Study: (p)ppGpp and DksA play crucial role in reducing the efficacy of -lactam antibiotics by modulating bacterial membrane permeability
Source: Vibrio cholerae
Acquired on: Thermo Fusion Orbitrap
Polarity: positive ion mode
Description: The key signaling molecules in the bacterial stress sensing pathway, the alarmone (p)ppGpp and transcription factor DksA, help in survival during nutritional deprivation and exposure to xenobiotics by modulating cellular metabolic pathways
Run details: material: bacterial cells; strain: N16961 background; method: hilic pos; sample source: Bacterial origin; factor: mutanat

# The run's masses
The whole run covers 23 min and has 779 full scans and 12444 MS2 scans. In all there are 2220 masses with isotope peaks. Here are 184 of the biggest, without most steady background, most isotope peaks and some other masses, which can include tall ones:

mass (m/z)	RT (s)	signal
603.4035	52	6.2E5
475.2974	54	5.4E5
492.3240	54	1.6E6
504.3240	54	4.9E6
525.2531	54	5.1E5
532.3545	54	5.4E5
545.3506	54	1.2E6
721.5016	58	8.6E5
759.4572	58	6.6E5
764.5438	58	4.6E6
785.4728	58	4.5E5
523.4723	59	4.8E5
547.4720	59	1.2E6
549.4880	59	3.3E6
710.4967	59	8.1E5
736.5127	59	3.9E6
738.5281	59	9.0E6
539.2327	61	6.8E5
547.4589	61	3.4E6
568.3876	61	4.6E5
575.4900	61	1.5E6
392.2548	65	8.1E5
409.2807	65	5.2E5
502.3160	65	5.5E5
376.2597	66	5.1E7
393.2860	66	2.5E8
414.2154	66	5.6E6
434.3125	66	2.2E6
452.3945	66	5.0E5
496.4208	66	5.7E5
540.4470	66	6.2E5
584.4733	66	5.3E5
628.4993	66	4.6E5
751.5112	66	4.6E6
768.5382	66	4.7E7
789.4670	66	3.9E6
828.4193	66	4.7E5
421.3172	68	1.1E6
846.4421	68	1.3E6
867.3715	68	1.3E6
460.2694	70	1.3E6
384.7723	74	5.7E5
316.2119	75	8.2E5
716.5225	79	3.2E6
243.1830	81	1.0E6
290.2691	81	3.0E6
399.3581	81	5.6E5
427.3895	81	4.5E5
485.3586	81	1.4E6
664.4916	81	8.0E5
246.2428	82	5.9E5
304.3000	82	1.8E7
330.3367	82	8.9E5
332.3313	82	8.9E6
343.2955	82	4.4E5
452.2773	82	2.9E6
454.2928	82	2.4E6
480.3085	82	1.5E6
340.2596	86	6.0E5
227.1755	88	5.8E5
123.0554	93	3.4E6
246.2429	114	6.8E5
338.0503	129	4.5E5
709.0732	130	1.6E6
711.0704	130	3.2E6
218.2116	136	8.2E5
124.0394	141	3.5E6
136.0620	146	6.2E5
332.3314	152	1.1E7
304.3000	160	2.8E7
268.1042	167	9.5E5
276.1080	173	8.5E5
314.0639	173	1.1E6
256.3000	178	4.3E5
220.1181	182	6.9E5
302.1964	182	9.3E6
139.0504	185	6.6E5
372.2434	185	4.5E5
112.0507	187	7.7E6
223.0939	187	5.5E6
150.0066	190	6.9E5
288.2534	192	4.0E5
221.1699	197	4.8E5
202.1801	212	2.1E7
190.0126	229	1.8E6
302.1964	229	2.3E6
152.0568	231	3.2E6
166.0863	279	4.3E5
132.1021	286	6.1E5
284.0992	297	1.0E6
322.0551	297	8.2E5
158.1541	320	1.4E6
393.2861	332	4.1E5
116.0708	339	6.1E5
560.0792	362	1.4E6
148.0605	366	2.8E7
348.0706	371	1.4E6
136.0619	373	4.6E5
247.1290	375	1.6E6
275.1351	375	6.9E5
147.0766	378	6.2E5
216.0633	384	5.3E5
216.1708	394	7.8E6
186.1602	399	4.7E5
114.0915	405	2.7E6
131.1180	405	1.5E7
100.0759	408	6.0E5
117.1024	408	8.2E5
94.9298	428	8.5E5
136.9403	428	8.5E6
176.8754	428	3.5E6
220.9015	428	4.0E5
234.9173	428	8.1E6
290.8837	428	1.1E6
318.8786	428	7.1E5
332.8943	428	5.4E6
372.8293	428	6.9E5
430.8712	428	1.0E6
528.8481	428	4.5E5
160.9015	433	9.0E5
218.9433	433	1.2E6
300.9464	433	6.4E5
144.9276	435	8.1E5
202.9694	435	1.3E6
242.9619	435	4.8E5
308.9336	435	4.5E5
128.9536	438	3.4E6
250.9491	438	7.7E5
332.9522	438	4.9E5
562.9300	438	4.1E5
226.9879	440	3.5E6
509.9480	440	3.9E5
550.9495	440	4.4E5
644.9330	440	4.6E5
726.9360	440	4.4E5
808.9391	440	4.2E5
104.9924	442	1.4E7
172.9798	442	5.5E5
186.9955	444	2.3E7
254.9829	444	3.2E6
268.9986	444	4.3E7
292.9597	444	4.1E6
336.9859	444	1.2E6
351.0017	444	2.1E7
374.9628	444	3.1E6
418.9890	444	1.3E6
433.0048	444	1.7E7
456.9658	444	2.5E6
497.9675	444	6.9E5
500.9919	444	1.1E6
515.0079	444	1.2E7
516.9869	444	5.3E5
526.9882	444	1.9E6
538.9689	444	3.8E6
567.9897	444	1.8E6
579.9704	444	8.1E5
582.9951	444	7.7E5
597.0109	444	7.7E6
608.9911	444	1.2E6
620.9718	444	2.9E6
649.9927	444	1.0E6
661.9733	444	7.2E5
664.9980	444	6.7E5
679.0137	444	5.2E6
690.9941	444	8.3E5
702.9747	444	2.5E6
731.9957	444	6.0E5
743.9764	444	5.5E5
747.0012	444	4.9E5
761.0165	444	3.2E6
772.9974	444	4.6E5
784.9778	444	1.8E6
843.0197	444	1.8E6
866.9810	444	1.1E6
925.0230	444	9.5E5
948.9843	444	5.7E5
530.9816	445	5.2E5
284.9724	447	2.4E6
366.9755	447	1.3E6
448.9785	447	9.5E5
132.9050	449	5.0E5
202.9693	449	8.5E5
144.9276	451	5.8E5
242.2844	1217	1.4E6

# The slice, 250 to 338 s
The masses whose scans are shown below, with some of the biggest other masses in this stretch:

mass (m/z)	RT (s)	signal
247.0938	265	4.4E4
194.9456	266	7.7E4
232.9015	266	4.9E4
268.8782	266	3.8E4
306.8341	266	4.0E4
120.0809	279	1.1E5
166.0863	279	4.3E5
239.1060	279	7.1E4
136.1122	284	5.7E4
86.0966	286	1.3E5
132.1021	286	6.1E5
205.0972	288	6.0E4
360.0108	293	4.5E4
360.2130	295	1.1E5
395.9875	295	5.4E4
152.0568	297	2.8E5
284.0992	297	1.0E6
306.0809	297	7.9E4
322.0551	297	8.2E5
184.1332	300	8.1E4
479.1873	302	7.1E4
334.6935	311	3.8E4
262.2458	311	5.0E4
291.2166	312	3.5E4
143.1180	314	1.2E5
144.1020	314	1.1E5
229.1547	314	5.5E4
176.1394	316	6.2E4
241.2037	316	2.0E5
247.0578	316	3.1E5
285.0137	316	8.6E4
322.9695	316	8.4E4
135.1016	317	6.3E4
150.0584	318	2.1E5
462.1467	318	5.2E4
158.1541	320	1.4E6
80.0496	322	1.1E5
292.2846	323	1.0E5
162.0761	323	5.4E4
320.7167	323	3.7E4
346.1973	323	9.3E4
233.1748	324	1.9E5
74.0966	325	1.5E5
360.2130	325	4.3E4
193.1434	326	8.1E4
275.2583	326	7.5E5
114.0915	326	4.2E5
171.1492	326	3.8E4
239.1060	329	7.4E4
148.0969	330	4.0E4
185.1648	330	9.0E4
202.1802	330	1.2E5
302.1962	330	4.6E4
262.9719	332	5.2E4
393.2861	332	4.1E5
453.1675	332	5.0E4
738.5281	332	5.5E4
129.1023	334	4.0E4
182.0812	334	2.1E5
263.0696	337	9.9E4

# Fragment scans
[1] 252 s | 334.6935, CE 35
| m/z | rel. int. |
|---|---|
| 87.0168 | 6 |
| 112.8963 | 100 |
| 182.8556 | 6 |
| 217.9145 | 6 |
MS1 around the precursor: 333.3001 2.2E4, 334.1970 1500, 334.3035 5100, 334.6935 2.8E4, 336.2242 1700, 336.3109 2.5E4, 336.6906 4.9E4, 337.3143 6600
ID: Likely inorganic or metal-containing ion.

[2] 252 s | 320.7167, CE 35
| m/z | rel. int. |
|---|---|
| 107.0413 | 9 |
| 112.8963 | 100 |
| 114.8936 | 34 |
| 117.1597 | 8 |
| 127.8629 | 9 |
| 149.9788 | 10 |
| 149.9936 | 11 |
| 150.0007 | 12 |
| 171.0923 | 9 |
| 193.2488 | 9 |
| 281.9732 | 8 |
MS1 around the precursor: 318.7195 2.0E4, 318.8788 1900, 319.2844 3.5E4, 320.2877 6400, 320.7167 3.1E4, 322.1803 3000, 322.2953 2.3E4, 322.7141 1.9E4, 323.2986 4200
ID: Likely inorganic or metal-containing ion.

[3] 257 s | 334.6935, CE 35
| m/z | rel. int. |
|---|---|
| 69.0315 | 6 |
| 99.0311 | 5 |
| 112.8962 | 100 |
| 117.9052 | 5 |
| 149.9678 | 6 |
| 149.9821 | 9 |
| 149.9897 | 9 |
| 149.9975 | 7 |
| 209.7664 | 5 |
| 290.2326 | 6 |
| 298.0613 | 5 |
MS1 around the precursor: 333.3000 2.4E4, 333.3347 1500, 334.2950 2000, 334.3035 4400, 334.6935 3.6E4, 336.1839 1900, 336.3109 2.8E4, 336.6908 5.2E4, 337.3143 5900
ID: Likely inorganic or metal-containing ion.

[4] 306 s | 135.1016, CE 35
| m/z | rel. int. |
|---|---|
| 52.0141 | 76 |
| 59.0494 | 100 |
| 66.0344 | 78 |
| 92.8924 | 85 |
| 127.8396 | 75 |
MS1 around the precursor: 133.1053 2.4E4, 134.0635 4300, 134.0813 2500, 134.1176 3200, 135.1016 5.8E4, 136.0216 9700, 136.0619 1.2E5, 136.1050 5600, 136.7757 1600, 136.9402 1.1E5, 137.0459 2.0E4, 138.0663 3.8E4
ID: Ion C6H15O3+, likely [M+H]+ of C6H14O3; structure open. Much of the strong signal is not assigned to this ion.

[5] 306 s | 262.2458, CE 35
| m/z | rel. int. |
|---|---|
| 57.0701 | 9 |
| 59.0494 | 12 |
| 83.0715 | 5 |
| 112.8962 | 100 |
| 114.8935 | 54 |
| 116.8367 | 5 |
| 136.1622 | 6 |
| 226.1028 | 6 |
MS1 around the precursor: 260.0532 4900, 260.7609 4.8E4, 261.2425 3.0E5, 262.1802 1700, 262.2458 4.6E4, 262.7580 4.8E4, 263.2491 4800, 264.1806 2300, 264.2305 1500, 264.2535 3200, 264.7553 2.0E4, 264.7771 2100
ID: The ion is C15H33O3+. The selected precursor is its M+1 isotope peak. The spectrum may be mixed.

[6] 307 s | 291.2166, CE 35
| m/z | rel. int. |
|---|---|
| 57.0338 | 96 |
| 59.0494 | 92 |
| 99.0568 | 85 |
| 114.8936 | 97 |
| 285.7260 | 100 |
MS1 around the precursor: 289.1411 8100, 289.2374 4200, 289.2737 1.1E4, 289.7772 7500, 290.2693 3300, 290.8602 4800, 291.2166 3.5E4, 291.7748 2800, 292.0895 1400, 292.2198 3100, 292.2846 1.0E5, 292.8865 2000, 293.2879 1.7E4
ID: Ion formula probably C15H31O5+. Much of the strong signal is not assigned to this ion.

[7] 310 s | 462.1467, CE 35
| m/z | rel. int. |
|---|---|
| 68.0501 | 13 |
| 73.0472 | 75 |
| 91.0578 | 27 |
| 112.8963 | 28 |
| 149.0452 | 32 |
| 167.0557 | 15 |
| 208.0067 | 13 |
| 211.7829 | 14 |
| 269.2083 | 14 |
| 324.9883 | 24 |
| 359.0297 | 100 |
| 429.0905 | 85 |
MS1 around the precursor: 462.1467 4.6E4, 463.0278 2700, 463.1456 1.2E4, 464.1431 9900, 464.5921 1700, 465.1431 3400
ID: Likely siloxane background ion.

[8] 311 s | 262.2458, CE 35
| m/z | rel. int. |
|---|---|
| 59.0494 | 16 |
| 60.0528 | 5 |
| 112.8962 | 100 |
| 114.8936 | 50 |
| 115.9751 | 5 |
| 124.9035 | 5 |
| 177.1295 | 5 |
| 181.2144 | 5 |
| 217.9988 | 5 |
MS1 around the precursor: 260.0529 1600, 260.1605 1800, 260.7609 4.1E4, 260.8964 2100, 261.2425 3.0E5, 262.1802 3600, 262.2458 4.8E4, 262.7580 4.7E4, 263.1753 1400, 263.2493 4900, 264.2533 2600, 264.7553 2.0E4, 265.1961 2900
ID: The ion is C15H33O3+. The selected precursor is its M+1 isotope peak. The spectrum may be mixed.

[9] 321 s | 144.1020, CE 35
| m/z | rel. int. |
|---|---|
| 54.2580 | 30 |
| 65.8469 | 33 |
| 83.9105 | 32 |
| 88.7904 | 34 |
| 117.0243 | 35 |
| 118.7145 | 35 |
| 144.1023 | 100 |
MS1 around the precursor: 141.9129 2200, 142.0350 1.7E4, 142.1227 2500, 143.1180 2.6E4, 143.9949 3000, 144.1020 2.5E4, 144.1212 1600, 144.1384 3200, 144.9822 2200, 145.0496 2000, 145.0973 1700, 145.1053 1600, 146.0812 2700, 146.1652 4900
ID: The ion is C7H14NO2+. A better scan would help confirm this. Much of the strong signal is not assigned to this ion.

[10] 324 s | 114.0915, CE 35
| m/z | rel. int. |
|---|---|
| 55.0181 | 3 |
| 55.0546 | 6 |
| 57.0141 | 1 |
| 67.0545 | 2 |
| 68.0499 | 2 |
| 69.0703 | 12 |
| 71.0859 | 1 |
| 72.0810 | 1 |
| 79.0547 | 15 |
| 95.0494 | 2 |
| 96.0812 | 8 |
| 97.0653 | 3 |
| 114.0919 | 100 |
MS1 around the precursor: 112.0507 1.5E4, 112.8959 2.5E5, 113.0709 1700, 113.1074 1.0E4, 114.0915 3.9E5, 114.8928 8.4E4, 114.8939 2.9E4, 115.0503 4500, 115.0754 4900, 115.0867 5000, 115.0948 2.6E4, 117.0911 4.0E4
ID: The ion is C6H12NO+.
Peaks:
55.0181 C3H3O+ loss of C3H9N
55.0546 C4H7+ loss of C2H5NO
67.0545 C5H7+ loss of CH5NO
68.0499 C4H6N+ loss of C2H6O
69.0703 C5H9+ loss of CH3NO
71.0859 C5H11+ loss of HNCO
72.0810 C4H10N+ loss of C2H2O
79.0547 C6H7+ loss of H2O + NH3
96.0812 C6H10N+ loss of H2O
97.0653 C6H9O+ loss of NH3
114.0919 C6H12NO+ (precursor)

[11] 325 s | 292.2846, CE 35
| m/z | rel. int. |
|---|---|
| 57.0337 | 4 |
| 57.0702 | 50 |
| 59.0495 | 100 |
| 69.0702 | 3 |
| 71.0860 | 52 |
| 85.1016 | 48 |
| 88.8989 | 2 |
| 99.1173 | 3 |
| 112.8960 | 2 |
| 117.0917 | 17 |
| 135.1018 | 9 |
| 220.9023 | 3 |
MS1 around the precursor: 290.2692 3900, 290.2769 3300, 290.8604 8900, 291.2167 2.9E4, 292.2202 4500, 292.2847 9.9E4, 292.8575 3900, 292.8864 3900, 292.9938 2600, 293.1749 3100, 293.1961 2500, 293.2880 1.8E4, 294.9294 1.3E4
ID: Ion C16H38NO3+, likely [M+NH4]+ of C16H34O3; structure open.
Peaks:
57.0337 C3H5O+
57.0702 C4H9+
59.0495 C3H7O+
71.0860 C5H11+
85.1016 C6H13+
117.0917 C6H13O2+
135.1018 C6H15O3+

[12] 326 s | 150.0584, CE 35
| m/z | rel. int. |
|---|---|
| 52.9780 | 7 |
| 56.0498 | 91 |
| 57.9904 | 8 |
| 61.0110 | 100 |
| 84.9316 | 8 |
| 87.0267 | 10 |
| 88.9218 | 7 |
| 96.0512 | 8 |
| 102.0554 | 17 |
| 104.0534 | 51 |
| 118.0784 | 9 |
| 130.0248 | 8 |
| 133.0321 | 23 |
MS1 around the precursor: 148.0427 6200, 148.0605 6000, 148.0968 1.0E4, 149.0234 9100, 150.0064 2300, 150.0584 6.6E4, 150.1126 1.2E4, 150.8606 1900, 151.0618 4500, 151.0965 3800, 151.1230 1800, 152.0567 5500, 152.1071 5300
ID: Methionine, C5H11NO2S, [M+H]+, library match (level 2). SMILES CSCCC(N)C(=O)O.
Peaks:
56.0498 C3H6N+ loss of C2H6O2S
61.0110 C2H5S+ loss of C3H7NO2
87.0267 C4H7S+ loss of CH5NO2
102.0554 C4H8NO2+ loss of CH4S
104.0534 C4H10NS+ loss of CH2O2
133.0321 C5H9O2S+ loss of NH3

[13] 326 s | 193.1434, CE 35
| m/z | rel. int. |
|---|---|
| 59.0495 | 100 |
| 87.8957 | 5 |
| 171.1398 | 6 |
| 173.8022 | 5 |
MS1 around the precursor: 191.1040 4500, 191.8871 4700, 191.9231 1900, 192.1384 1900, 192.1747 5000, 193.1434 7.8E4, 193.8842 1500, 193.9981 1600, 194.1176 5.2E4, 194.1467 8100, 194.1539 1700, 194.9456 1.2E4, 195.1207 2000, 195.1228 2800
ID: The ion is C9H21O4+.
Peaks:
59.0495 C3H7O+

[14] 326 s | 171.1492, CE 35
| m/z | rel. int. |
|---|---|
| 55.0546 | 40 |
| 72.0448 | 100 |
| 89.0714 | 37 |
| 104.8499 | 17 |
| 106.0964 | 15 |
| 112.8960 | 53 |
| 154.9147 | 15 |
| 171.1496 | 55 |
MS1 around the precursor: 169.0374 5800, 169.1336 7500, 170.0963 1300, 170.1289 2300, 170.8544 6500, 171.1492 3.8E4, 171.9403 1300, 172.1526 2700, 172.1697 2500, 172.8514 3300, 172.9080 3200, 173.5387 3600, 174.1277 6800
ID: Ion C9H19N2O+, likely [M+H]+ of C9H18N2O; structure open.
Ranked candidates for C9H18N2O [M+H]+:
19% 3-Cyclohexyl-1,1-dimethylurea, CN(C)C(=O)NC1CCCCC1
81% something else
Peaks:
55.0546 C4H7+
72.0448 C3H6NO+ loss of C6H13N
89.0714 C3H9N2O+ loss of C6H10
171.1496 C9H19N2O+ (precursor)

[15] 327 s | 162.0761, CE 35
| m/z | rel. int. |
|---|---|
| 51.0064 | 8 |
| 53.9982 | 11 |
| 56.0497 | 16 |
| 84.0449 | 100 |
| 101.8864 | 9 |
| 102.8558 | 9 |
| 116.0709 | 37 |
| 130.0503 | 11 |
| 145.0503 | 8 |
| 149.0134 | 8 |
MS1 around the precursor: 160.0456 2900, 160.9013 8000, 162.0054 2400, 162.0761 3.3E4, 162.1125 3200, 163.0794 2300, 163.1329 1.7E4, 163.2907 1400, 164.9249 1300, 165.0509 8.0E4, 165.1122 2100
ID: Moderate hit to Glutamic acid gamma methyl ester, COC(=O)CCC(N)C(=O)O; C6H11NO4 as [M+H]+. The formula is firmer than the structure.
Peaks:
56.0497 C3H6N+
84.0449 C4H6NO+ loss of C2H6O3
116.0709 C5H10NO2+ loss of CH2O2
130.0503 C5H8NO3+ loss of CH4O
145.0503 C6H9O4+ loss of NH3

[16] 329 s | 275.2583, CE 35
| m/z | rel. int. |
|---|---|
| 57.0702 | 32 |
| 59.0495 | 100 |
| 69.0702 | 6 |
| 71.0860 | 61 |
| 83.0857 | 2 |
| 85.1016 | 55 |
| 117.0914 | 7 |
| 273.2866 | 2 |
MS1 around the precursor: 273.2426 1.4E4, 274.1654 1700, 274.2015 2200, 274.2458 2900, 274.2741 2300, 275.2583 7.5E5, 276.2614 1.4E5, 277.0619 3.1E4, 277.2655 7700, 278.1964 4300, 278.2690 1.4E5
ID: Ion C16H35O3+, likely [M+H]+ of C16H34O3; structure open.
Ranked candidates for C16H34O3 [M+H]+:
11% 1-(1-decoxypropan-2-yloxy)propan-2-ol, CCCCCCCCCCOCC(C)OCC(C)O
8% CC(C)CCCC(C)CCOCC(C)OCC(C)O (in silico)
81% something else
Peaks:
57.0702 C4H9+
59.0495 C3H7O+
69.0702 C5H9+
71.0860 C5H11+
85.1016 C6H13+
117.0914 C6H13O2+

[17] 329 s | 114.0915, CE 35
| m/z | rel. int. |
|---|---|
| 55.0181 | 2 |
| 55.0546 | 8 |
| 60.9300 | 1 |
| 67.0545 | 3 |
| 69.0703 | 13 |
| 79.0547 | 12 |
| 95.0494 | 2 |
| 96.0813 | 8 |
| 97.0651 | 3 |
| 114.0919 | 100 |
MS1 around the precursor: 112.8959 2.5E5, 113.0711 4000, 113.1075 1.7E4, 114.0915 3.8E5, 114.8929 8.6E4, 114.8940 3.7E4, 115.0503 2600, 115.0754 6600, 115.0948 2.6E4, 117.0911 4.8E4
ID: The ion is C6H12NO+.
Peaks:
55.0181 C3H3O+ loss of C3H9N
55.0546 C4H7+ loss of C2H5NO
67.0545 C5H7+ loss of CH5NO
69.0703 C5H9+ loss of CH3NO
79.0547 C6H7+ loss of H2O + NH3
96.0813 C6H10N+ loss of H2O
97.0651 C6H9O+ loss of NH3
114.0919 C6H12NO+ (precursor)

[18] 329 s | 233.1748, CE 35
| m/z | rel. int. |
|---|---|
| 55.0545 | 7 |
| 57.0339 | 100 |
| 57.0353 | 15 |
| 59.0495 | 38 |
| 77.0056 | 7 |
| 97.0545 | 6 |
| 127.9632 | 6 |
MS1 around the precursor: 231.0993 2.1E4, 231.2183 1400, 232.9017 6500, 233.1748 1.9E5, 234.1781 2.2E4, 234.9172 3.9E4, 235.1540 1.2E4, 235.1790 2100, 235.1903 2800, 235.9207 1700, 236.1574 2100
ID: The ion is C12H25O4+.
Peaks:
55.0545 C4H7+
57.0339 C3H5O+
59.0495 C3H7O+

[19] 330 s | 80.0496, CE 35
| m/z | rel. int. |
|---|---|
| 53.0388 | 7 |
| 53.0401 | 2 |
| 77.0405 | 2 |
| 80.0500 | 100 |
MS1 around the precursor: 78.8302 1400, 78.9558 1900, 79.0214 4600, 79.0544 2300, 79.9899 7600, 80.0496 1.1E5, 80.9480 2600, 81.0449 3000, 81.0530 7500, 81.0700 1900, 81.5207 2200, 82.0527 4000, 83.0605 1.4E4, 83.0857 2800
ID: The ion is C5H6N+.
Peaks:
53.0388 C4H5+ loss of HCN
80.0500 C5H6N+ (precursor)

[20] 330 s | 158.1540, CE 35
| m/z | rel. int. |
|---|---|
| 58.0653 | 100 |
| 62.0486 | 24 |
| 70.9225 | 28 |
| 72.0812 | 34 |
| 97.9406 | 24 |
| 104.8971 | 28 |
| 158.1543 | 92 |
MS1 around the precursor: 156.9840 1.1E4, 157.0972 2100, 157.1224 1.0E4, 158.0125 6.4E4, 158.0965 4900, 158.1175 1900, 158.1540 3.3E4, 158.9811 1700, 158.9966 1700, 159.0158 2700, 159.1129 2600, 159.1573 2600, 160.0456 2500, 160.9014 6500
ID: The ion is C9H20NO+.
Ranked candidates:
20% 2,2,6,6-Tetramethyl-4-piperidinol, CC1(C)CC(O)CC(C)(C)N1 as [M+H]+
5% 4-ethyl-2,4,6-trimethylmorpholin-4-ium, CC[N+]1(C)CC(C)OC(C)C1 as [M]+
75% something else
Peaks:
58.0653 C3H8N+
72.0812 C4H10N+ loss of C5H10O
158.1543 C9H20NO+ (precursor)

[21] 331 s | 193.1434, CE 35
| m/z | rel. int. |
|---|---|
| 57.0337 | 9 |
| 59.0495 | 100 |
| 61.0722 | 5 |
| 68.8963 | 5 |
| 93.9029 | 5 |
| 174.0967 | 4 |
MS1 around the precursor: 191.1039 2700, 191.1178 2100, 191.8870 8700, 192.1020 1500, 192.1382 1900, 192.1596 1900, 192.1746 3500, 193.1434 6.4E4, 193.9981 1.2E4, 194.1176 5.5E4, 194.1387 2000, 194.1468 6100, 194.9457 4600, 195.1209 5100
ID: Ion C9H21O4+, likely [M+H]+ of C9H20O4; structure open. Class: Organooxygen compounds.
Ranked candidates for C9H20O4 [M+H]+:
15% 2-[2-(2-hydroxypropoxy)propoxy]propan-1-ol, CC(O)COC(C)COC(C)CO
8% 3-[3-(3-hydroxypropoxy)propoxy]propan-1-ol, OCCCOCCCOCCCO
3% 1-[2-(2-hydroxypropoxy)propoxy]propan-2-ol, CC(O)COCC(C)OCC(C)O
74% something else
Peaks:
57.0337 C3H5O+
59.0495 C3H7O+

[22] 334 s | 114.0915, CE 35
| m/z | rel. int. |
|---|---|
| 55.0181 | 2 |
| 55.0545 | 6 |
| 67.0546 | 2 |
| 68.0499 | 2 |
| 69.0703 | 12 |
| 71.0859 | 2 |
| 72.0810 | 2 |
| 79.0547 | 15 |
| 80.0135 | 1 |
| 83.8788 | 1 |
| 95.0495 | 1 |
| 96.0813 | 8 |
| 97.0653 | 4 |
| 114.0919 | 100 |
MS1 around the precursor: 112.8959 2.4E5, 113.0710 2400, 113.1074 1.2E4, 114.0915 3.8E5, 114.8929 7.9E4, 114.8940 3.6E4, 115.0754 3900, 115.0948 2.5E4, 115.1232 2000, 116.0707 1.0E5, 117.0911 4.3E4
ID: The ion is C6H12NO+.
Peaks:
55.0181 C3H3O+ loss of C3H9N
55.0545 C4H7+ loss of C2H5NO
67.0546 C5H7+ loss of CH5NO
68.0499 C4H6N+ loss of C2H6O
69.0703 C5H9+ loss of CH3NO
71.0859 C5H11+ loss of HNCO
72.0810 C4H10N+ loss of C2H2O
79.0547 C6H7+ loss of H2O + NH3
96.0813 C6H10N+ loss of H2O
97.0653 C6H9O+ loss of NH3
114.0919 C6H12NO+ (precursor)

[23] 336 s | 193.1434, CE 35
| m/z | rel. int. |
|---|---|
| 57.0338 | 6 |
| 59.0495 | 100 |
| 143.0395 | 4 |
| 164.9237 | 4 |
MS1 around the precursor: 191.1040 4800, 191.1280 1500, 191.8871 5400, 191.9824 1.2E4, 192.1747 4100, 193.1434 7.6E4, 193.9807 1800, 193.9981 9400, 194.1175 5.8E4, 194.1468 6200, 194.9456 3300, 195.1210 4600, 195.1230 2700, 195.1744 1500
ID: The ion is C9H21O4+.
Peaks:
57.0338 C3H5O+
59.0495 C3H7O+

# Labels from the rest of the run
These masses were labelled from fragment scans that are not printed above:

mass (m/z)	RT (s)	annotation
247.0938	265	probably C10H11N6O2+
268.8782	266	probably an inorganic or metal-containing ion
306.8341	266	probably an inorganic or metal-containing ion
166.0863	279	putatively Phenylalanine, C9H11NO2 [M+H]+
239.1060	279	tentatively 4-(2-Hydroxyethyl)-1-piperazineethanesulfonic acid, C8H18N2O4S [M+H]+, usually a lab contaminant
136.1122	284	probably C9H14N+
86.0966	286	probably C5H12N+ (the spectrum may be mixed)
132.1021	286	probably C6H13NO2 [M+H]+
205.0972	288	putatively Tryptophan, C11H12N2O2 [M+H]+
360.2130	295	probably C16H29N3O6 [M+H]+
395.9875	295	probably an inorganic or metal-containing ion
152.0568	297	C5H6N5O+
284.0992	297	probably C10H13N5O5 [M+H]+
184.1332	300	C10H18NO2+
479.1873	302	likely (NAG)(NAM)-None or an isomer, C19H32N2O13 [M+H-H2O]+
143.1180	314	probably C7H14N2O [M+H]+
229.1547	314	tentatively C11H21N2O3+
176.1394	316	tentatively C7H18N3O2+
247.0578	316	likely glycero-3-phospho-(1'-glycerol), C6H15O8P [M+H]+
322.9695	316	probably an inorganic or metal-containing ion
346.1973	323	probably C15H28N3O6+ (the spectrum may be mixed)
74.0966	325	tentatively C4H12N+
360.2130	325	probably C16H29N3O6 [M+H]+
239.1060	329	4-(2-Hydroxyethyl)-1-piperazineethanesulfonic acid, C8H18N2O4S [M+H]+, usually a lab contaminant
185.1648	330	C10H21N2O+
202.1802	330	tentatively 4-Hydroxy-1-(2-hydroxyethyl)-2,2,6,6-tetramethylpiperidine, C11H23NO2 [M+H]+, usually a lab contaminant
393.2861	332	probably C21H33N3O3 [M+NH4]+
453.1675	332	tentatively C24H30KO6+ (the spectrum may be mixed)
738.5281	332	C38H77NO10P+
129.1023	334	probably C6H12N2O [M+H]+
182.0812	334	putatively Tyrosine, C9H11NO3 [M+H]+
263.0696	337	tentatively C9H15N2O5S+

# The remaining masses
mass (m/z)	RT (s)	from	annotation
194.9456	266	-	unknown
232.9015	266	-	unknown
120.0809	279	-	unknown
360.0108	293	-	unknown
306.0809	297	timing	probably [M+Na]+ of the molecule that gives 284.0992 (C10H13N5O5)
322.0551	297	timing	probably [M+K]+ of the molecule that gives 284.0992 (C10H13N5O5)
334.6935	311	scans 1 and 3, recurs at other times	probably an inorganic or metal-containing ion (perhaps background, or a peak's tail)
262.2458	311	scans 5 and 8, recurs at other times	perhaps an isotope peak of C15H33O3+ (perhaps background, or a peak's tail)
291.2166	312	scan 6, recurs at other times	tentatively C15H31O5+ (the spectrum may be mixed) (perhaps background, or a peak's tail)
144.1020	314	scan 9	probably C7H14NO2+ (the spectrum may be mixed)
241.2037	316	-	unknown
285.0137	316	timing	probably [M+K]+ of the molecule that gives 247.0578 (likely glycero-3-phospho-(1'-glycerol))
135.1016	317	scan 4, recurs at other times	probably C6H14O3 [M+H]+ (the spectrum may be mixed) (perhaps background, or a peak's tail)
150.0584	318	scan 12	putatively Methionine, C5H11NO2S [M+H]+
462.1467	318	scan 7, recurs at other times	probably a siloxane background ion (perhaps background, or a peak's tail)
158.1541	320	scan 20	C9H20NO+
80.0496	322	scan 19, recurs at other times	C5H6N+ (perhaps background, or a peak's tail)
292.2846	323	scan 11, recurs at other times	probably C16H34O3 [M+NH4]+ (perhaps background, or a peak's tail)
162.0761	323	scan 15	tentatively Glutamic acid gamma methyl ester or an isomer, C6H11NO4 [M+H]+
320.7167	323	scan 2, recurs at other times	probably an inorganic or metal-containing ion (perhaps background, or a peak's tail)
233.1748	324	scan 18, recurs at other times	C12H25O4+ (perhaps background, or a peak's tail)
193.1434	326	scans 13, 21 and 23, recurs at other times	probably C9H20O4 [M+H]+ (perhaps background, or a peak's tail)
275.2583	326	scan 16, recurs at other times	probably C16H34O3 [M+H]+ (perhaps background, or a peak's tail)
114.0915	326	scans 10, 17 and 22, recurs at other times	C6H12NO+ (perhaps background, or a peak's tail)
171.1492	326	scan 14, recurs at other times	probably C9H18N2O [M+H]+ (perhaps background, or a peak's tail)
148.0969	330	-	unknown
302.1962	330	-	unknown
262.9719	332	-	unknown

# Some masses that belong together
- At 297 s, 3 masses probably come from one molecule, C10H13N5O5: 284.0992 [M+H]+, 306.0809 [M+Na]+ and 322.0551 [M+K]+.
- At 316 s, 2 masses probably come from one molecule, likely glycero-3-phospho-(1'-glycerol) (C6H15O8P): 247.0578 [M+H]+ and 285.0137 [M+K]+.